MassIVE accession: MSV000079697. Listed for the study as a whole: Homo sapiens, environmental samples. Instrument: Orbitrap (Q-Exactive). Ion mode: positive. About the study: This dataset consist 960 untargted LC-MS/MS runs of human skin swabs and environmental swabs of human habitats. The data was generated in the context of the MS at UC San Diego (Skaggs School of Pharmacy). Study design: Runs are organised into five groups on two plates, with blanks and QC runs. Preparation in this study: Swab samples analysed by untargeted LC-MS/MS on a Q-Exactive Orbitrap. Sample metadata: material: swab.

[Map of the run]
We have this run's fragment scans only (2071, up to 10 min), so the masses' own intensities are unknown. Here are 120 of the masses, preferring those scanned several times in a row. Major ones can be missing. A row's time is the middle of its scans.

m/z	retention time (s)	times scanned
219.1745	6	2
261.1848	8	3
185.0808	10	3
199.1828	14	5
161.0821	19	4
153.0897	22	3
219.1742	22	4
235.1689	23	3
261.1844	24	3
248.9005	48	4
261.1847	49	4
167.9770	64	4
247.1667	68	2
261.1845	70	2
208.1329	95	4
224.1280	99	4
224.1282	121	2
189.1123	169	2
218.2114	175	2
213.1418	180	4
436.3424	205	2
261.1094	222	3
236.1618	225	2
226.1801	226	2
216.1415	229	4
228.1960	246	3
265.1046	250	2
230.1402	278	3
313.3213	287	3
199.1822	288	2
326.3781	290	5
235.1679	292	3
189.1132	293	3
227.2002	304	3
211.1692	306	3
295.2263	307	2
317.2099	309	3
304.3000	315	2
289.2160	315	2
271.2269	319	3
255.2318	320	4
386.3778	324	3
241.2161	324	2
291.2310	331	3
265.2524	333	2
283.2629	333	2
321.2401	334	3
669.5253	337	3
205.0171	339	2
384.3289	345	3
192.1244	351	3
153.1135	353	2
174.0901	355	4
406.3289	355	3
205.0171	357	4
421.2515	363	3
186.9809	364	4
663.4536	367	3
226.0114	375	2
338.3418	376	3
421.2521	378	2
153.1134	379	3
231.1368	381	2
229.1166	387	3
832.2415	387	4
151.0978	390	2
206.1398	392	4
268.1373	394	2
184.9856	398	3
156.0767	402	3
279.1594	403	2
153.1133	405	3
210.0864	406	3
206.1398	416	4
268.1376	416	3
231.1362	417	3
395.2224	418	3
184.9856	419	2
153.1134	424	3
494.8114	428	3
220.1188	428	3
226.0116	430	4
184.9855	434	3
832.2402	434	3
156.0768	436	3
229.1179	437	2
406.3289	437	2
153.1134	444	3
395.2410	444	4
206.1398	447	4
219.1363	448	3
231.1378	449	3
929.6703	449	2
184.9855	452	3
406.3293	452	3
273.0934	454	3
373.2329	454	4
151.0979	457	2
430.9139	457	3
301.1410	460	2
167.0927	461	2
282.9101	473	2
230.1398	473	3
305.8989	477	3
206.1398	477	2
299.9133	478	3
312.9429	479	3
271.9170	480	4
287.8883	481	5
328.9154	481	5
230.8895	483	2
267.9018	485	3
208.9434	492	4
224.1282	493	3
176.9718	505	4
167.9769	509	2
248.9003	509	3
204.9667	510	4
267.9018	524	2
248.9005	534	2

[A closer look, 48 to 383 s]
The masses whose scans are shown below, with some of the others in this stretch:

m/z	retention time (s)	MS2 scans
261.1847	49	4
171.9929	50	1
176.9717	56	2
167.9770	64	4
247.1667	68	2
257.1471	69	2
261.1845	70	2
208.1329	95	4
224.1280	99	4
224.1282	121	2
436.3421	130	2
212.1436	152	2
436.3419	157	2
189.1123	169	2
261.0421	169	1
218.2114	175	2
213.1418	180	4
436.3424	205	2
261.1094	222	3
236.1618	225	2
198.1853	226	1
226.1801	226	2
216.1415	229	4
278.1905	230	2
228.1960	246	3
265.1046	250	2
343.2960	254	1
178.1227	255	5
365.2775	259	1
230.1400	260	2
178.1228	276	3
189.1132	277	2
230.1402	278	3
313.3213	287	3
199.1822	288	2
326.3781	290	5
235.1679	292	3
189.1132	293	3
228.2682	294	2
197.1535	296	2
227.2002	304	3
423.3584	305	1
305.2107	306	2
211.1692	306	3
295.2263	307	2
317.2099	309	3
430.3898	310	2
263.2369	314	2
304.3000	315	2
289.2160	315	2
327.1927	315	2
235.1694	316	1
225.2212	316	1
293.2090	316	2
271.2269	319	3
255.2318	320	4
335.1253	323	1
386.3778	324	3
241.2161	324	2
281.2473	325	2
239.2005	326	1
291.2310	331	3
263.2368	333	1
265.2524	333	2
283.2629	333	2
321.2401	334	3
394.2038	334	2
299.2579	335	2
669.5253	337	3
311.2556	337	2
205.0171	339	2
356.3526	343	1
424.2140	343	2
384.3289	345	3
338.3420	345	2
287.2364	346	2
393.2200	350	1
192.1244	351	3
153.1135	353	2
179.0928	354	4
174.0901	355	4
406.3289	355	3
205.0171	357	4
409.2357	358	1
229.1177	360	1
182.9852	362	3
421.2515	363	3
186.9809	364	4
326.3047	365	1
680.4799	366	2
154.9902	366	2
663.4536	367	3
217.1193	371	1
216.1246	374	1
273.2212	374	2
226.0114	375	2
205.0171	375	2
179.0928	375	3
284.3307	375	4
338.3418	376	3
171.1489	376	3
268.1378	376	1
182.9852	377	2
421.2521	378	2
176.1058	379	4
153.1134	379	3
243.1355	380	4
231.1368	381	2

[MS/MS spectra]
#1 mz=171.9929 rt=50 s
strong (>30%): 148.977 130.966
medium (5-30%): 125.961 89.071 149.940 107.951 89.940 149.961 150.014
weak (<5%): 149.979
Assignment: Reads as inorganic or metal-containing ion. (p = 0.80)

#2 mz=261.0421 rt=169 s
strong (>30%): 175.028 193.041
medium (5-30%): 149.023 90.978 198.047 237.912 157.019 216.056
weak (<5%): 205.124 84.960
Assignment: Formula candidates: C13H10ClN2O2+ 0.09. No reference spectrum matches.

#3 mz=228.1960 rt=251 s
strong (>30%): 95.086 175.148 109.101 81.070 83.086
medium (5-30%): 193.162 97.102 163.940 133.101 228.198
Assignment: Ion formula C13H26NO2+; adduct and structure open. (p = 1.00). Class: Fatty Acyls.
Peaks: m/z 228.198 C13H26NO2+ (precursor); m/z 175.148 C13H19+ loss of 2 H2O + NH3; m/z 133.101 C10H13+; m/z 109.101 C8H13+; m/z 97.102 C7H13+; m/z 95.086 C7H11+; m/z 83.086 C6H11+; m/z 81.070 C6H9+

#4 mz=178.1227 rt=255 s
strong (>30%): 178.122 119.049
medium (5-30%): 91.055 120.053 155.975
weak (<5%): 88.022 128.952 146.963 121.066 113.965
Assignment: Ion formula C11H16NO+; adduct and structure open. (p = 1.00).
Peaks: m/z 178.122 C11H16NO+ (precursor); m/z 119.049 C8H7O+ loss of C3H9N; m/z 91.055 C7H7+ loss of C4H9NO

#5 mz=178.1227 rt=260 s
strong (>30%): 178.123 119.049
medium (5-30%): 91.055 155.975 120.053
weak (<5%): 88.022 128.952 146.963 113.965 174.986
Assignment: Ion formula C11H16NO+; adduct and structure open. (p = 1.00).
Peaks: m/z 178.123 C11H16NO+ (precursor); m/z 119.049 C8H7O+ loss of C3H9N; m/z 91.055 C7H7+ loss of C4H9NO

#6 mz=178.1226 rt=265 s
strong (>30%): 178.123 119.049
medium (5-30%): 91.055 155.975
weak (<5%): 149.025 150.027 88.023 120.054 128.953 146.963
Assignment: Ion formula C11H16NO+; adduct and structure open. (p = 1.00).
Peaks: m/z 178.123 C11H16NO+ (precursor); m/z 119.049 C8H7O+ loss of C3H9N; m/z 91.055 C7H7+ loss of C4H9NO

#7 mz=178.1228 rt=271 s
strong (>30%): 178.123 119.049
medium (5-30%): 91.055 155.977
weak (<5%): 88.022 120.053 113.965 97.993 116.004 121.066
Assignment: Ion formula C11H16NO+; adduct and structure open. (p = 1.00).
Peaks: m/z 178.123 C11H16NO+ (precursor); m/z 119.049 C8H7O+ loss of C3H9N; m/z 91.055 C7H7+ loss of C4H9NO

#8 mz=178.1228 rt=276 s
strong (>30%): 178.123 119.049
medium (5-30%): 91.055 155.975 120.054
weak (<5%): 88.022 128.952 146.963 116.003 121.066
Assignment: Ion formula C11H16NO+; adduct and structure open. (p = 1.00).
Peaks: m/z 178.123 C11H16NO+ (precursor); m/z 119.049 C8H7O+ loss of C3H9N; m/z 91.055 C7H7+ loss of C4H9NO

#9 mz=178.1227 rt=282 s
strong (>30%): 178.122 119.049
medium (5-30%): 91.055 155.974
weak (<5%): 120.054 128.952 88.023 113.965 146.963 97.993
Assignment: Ion formula C11H16NO+; adduct and structure open. (p = 1.00).
Peaks: m/z 178.122 C11H16NO+ (precursor); m/z 119.049 C8H7O+ loss of C3H9N; m/z 91.055 C7H7+ loss of C4H9NO

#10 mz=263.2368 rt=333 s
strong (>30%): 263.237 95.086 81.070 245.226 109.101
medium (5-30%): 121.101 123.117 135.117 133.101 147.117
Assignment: Ion formula C18H31O+; adduct and structure open. (p = 1.00). Class: Fatty Acyls.
Peaks: m/z 263.237 C18H31O+ (precursor); m/z 245.226 C18H29+ loss of H2O; m/z 147.117 C11H15+; m/z 135.117 C10H15+; m/z 133.101 C10H13+; m/z 123.117 C9H15+; m/z 121.101 C9H13+; m/z 109.101 C8H13+; m/z 95.086 C7H11+; m/z 81.070 C6H9+

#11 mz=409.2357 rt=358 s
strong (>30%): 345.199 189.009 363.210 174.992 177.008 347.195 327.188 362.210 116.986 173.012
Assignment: No confident formula. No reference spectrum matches.

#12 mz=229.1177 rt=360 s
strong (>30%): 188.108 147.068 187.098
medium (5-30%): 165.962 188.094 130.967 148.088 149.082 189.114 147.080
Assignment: No confident formula. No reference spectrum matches.

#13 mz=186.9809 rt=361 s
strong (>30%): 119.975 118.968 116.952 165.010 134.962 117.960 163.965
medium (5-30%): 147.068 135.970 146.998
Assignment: Reads as inorganic or metal-containing ion. A better scan would help confirm this. (p = 0.78)

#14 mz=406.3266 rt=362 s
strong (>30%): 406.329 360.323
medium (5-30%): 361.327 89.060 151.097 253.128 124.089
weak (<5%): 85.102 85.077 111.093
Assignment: Mass differences fit CH2O2 to 360.323. Formula candidates: C20H44N3O5+ 0.57. If right, neutral C20H43N3O5, [M+H]+. If C20H44N3O5+: fragment formulas: 360.323 C19H42N3O3+, 151.097 C6H15O4+, 111.093 C6H11N2+, 85.102 C6H13+, 85.077 C4H9N2+. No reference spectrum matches.

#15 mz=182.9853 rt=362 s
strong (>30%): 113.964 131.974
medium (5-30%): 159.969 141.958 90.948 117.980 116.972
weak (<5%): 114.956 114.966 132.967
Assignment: Reads as inorganic or metal-containing ion. (p = 0.80)

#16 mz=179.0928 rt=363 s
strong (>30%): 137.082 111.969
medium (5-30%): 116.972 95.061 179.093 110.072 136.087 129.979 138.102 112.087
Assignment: Likely formula C8H10N4O ([M+H]+, ion C8H11N4O+). (p = 0.82).
Peaks: m/z 179.093 C8H11N4O+ (precursor); m/z 137.082 C6H9N4+ loss of C2H2O; m/z 136.087 C7H10N3+ loss of HNCO; m/z 112.087 C5H10N3+ loss of C3HNO; m/z 110.072 C5H8N3+ loss of C3H3NO; m/z 95.061 C5H7N2+ loss of C3H4N2O

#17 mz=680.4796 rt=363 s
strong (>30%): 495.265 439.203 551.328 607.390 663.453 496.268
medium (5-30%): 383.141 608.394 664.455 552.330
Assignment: Likely Tris(2,4-di-tert-butylphenyl)phosphate, CC(C)(C)c1ccc(OP(=O)(Oc2ccc(C(C)(C)C)cc2C(C)(C)C)Oc2ccc(C(C)(C)C)cc2C(C)(C)C)c(C(C)(C)C)c1 (C42H63O4P, [M+NH4]+). (p = 0.86). Class: Organic phosphoric acids and derivatives.
Chance of each structure for C42H63O4P [M+NH4]+: Tris(2,4-di-tert-butylphenyl)phosphate, CC(C)(C)c1ccc(OP(=O)(Oc2ccc(C(C)(C)C)cc2C(C)(C)C)Oc2ccc(C(C)(C)C)cc2C(C)(C)C)c(C(C)(C)C)c1, p=86%; other, p=14%
Peaks: m/z 663.453 C42H64O4P+ loss of NH3; m/z 607.390 C38H56O4P+ loss of C4H11N; m/z 551.328 C34H48O4P+; m/z 495.265 C30H40O4P+; m/z 439.203 C26H32O4P+; m/z 383.141 C22H24O4P+

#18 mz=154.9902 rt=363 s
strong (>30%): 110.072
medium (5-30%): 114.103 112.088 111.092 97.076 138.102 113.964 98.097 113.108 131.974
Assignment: No confident formula. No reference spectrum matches.

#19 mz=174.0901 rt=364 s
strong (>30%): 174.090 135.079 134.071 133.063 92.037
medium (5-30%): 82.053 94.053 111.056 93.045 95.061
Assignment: Low-mass fragments fit 134.071 C7H8N3+. No confident formula. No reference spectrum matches.

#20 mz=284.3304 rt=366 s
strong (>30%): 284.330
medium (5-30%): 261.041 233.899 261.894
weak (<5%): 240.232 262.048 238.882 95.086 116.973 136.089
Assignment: Tentative composition C19H42N+. A better scan would help confirm this.

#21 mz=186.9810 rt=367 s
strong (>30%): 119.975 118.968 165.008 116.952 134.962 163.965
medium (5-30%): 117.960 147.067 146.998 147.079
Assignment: Reads as inorganic or metal-containing ion. A better scan would help confirm this. (p = 0.78)

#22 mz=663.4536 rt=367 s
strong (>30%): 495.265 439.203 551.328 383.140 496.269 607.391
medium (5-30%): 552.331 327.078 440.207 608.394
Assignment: Appears at about the same time as scan 17, and the two masses fit one molecule, C42H63O4P, as [M+NH4]+ there and [M+H]+ here. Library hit: Tris(2,4-di-tert-butylphenyl)phosphate; C42H63O4P; [M+H]+; CC(C)(C)c1ccc(OP(=O)(Oc2ccc(C(C)(C)C)cc2C(C)(C)C)Oc2ccc(C(C)(C)C)cc2C(C)(C)C)c(C(C)(C)C)c1. (Organic phosphoric acids and derivatives).
Peaks: m/z 607.391 C38H56O4P+ loss of C4H8; m/z 551.328 C34H48O4P+; m/z 495.265 C30H40O4P+; m/z 439.203 C26H32O4P+; m/z 383.140 C22H24O4P+; m/z 327.078 C18H16O4P+

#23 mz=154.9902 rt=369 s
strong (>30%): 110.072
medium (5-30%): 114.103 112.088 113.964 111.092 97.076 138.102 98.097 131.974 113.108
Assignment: No confident formula. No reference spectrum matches.

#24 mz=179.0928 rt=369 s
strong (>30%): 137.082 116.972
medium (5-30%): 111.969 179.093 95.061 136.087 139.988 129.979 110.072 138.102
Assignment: Likely formula C8H10N4O ([M+H]+, ion C8H11N4O+). (p = 0.82).
Peaks: m/z 179.093 C8H11N4O+ (precursor); m/z 137.082 C6H9N4+ loss of C2H2O; m/z 136.087 C7H10N3+ loss of HNCO; m/z 110.072 C5H8N3+ loss of C3H3NO; m/z 95.061 C5H7N2+ loss of C3H4N2O

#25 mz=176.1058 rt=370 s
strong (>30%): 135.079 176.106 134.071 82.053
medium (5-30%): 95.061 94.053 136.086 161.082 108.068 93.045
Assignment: Low-mass fragments fit 134.071 C7H8N3+. No confident formula. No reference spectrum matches.

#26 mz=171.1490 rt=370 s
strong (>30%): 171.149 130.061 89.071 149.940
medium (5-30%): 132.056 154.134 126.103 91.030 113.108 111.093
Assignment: Tentative composition C9H19N2O+. The call may need more than this one scan.

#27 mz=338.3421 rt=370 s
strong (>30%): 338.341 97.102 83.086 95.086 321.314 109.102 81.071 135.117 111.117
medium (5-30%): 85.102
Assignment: Likely formula C22H43NO ([M+H]+, ion C22H44NO+). (p = 0.97). Class: Fatty Acyls.
Peaks: m/z 338.341 C22H44NO+ (precursor); m/z 135.117 C10H15+; m/z 111.117 C8H15+; m/z 109.102 C8H13+; m/z 97.102 C7H13+; m/z 95.086 C7H11+; m/z 85.102 C6H13+; m/z 83.086 C6H11+

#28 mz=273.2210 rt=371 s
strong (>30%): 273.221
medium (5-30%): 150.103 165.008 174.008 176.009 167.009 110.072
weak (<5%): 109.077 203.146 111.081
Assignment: Ion formula C19H29O+; adduct and structure open. A better scan would help confirm this.

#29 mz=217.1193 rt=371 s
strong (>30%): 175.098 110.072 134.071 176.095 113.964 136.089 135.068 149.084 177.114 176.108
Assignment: Low-mass fragments fit 134.071 C7H8N3+, 110.072 C5H8N3+. Possible markers: 110.072 (histidine immonium). No confident formula. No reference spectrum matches.

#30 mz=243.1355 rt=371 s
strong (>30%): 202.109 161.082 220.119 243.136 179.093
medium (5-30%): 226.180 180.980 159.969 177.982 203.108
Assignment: Ion formula C12H15N6+; adduct and structure open. Another ion of the same compound would help confirm this. Much of the strong signal is not assigned to this ion.

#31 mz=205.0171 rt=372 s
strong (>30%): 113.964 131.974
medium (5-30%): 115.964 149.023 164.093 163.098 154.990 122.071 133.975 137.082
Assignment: Reads as iron adduct ion (FeC7H9N4+). (p = 0.77)

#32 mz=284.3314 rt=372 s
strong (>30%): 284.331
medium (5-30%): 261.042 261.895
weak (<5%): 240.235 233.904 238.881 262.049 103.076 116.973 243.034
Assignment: Ion formula C19H42N+; adduct and structure open. A better scan would help confirm this.

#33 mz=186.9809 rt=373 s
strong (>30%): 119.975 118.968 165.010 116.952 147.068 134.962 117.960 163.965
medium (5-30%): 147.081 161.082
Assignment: Reads as inorganic or metal-containing ion. A better scan would help confirm this. (p = 0.78)

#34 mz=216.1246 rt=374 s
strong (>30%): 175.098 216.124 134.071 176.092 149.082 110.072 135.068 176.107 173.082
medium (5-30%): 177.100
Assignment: Tentative composition C11H14N5+. The call may need more than this one scan. (p = 0.80).
Peaks: m/z 216.124 C11H14N5+ (precursor); m/z 177.100 C8H11N5+•; m/z 176.107 C9H12N4+•; m/z 175.098 C9H11N4+ loss of C2H3N; m/z 173.082 C9H9N4+ loss of C2H5N; m/z 149.082 C7H9N4+ loss of C4H5N; m/z 135.068 C6H7N4+ loss of C5H7N; m/z 134.071 C7H8N3+ loss of C4H6N2; m/z 110.072 C5H8N3+

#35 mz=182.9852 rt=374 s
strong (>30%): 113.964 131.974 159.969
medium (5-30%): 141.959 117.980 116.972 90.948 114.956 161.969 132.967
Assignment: Reads as inorganic or metal-containing ion. (p = 0.80)

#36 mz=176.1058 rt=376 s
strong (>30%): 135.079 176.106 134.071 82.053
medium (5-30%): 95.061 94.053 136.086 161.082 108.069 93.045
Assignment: Low-mass fragments fit 134.071 C7H8N3+. No confident formula. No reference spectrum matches.

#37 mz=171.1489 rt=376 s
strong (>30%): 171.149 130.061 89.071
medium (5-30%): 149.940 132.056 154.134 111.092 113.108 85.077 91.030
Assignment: Tentative composition C9H19N2O+. The call may need more than this one scan.

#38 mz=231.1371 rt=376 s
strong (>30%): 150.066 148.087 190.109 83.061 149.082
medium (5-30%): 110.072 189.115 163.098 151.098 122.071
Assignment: Low-mass fragments fit 151.098 C7H11N4+, 148.087 C8H10N3+, 122.071 C6H8N3+, 110.072 C5H8N3+, 83.061 C4H7N2+. Possible markers: 110.072 (histidine immonium). No confident formula. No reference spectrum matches.

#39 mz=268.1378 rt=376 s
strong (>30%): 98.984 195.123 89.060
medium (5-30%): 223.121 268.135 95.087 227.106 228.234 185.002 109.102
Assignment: Tentative composition C10H22NO7+. The call may need more than this one scan. Much of the strong signal is not assigned to this ion.

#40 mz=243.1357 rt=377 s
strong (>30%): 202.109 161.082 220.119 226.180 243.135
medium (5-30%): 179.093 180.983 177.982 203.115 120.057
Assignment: Ion formula C12H15N6+; adduct and structure open. Another ion of the same compound would help confirm this.

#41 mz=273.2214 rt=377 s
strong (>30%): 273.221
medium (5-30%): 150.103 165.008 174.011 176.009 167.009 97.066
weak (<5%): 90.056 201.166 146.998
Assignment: Tentative composition C19H29O+. A better scan would help confirm this.

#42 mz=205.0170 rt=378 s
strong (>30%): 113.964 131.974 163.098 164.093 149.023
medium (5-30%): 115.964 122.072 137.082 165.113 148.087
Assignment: Reads as iron adduct ion (FeC7H9N4+). A better scan would help confirm this. (p = 0.75)

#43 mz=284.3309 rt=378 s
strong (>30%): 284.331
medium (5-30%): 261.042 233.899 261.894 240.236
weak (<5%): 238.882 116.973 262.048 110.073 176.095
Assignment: Ion formula C19H42N+; adduct and structure open. A better scan would help confirm this.

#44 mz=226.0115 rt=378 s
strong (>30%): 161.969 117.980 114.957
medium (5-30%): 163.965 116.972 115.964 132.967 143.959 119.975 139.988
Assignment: Reads as inorganic or metal-containing ion. (p = 0.80)

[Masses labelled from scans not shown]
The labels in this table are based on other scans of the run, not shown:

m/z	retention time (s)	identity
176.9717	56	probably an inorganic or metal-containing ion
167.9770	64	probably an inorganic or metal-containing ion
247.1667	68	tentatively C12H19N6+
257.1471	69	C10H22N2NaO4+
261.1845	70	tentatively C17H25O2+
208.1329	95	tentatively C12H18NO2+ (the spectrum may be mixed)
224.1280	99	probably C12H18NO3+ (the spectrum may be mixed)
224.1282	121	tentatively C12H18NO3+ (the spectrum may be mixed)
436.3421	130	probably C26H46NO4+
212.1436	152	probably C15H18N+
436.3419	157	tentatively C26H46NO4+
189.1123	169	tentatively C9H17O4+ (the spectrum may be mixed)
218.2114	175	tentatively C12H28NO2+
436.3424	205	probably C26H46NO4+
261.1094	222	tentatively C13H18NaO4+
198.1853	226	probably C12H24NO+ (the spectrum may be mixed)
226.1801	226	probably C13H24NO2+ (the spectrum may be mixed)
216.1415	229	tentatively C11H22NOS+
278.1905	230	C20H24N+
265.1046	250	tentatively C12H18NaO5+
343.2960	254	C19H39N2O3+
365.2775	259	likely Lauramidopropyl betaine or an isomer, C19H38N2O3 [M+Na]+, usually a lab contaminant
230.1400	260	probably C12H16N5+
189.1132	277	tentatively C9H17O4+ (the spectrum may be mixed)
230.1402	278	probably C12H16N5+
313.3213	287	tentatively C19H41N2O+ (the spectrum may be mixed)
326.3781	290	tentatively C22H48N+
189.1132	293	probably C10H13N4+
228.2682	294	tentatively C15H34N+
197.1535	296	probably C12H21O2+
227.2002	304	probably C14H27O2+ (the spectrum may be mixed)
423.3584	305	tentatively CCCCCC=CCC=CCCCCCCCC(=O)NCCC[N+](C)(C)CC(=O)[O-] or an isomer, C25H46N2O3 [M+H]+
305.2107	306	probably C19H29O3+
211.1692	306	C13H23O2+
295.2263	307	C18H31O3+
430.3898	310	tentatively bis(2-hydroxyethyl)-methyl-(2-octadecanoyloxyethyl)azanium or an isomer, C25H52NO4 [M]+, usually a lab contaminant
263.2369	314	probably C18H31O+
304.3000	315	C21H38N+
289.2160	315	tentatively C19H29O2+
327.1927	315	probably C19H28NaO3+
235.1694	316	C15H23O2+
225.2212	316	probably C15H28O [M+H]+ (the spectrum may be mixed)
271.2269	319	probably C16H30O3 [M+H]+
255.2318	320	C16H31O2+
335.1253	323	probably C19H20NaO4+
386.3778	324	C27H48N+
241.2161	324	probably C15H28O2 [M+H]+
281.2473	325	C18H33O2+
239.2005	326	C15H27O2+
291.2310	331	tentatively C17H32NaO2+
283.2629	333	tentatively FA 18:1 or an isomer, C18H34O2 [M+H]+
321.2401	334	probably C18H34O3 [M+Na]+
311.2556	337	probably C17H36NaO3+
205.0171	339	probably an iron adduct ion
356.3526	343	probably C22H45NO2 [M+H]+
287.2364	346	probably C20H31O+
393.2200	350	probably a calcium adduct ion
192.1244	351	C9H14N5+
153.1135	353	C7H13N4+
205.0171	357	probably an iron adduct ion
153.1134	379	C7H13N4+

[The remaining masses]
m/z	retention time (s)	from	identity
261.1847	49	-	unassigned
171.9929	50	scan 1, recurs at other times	probably an inorganic or metal-containing ion (perhaps background, or a peak's tail)
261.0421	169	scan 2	unassigned
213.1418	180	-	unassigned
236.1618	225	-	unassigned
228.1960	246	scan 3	C13H26NO2+
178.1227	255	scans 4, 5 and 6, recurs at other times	C11H16NO+ (perhaps background, or a peak's tail)
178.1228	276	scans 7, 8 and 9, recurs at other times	C11H16NO+ (perhaps background, or a peak's tail)
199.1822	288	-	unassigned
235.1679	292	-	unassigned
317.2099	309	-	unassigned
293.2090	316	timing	probably [M+Na]+ of the molecule that gives 271.2269 (C16H30O3)
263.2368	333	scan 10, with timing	probably [M+H-2H2O]+ of the molecule that gives 321.2401 (C18H34O3)
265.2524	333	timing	probably [M+H-H2O]+ of the molecule that gives 283.2629 (tentatively FA 18:1 or an isomer)
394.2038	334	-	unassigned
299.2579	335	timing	probably [M+H]+ of the molecule that gives 321.2401 (C18H34O3)
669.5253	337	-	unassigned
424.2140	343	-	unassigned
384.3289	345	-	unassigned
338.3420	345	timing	probably [M+H-H2O]+ of the molecule that gives 356.3526 (C22H45NO2)
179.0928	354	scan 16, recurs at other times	probably C8H10N4O [M+H]+ (perhaps background, or a peak's tail)
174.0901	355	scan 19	unassigned
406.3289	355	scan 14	unassigned
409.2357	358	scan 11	unassigned
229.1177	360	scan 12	unassigned
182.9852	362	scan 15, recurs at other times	probably an inorganic or metal-containing ion (perhaps background, or a peak's tail)
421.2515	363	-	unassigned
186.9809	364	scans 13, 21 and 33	probably an inorganic or metal-containing ion
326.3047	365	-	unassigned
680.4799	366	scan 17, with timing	probably [M+NH4]+ of the molecule that gives 663.4536 (putatively Tris(2,4-di-tert-butylphenyl)phosphate), usually a lab contaminant
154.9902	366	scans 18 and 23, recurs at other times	unassigned (perhaps background, or a peak's tail)
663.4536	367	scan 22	putatively Tris(2,4-di-tert-butylphenyl)phosphate, C42H63O4P [M+H]+, usually a lab contaminant
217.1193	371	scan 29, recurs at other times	unassigned (perhaps background, or a peak's tail)
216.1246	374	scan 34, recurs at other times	tentatively C11H14N5+ (perhaps background, or a peak's tail)
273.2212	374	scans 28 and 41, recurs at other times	probably C19H29O+ (perhaps background, or a peak's tail)
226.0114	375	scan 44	probably an inorganic or metal-containing ion
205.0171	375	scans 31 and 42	probably an iron adduct ion
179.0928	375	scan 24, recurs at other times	probably C8H10N4O [M+H]+ (perhaps background, or a peak's tail)
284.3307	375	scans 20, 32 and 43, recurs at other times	tentatively C19H42N+ (perhaps background, or a peak's tail)
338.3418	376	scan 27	probably C22H43NO [M+H]+
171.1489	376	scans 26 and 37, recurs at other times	tentatively C9H19N2O+ (perhaps background, or a peak's tail)
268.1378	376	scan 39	tentatively C10H22NO7+ (the spectrum may be mixed)
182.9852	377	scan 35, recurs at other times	probably an inorganic or metal-containing ion (perhaps background, or a peak's tail)
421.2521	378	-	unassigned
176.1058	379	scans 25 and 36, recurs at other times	unassigned (perhaps background, or a peak's tail)
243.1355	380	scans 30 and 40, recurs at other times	probably C12H15N6+ (the spectrum may be mixed) (perhaps background, or a peak's tail)
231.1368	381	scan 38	unassigned

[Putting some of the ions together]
- At 319 s, 2 masses probably come from one molecule, C16H30O3: 271.2269 [M+H]+ and 293.2090 [M+Na]+.
- At 333 s, 2 masses probably come from one molecule, tentatively FA 18:1 or an isomer (C18H34O2): 283.2629 [M+H]+ and 265.2524 [M+H-H2O]+.
- At 334 s, 3 masses probably come from one molecule, C18H34O3: 321.2401 [M+Na]+, 299.2579 [M+H]+ and 263.2368 [M+H-2H2O]+.
- At 343 s, 2 masses probably come from one molecule, C22H45NO2: 356.3526 [M+H]+ and 338.3420 [M+H-H2O]+.
- At 367 s, 2 masses probably come from one molecule, putatively Tris(2,4-di-tert-butylphenyl)phosphate (C42H63O4P), usually a lab contaminant: 663.4536 [M+H]+ and 680.4799 [M+NH4]+.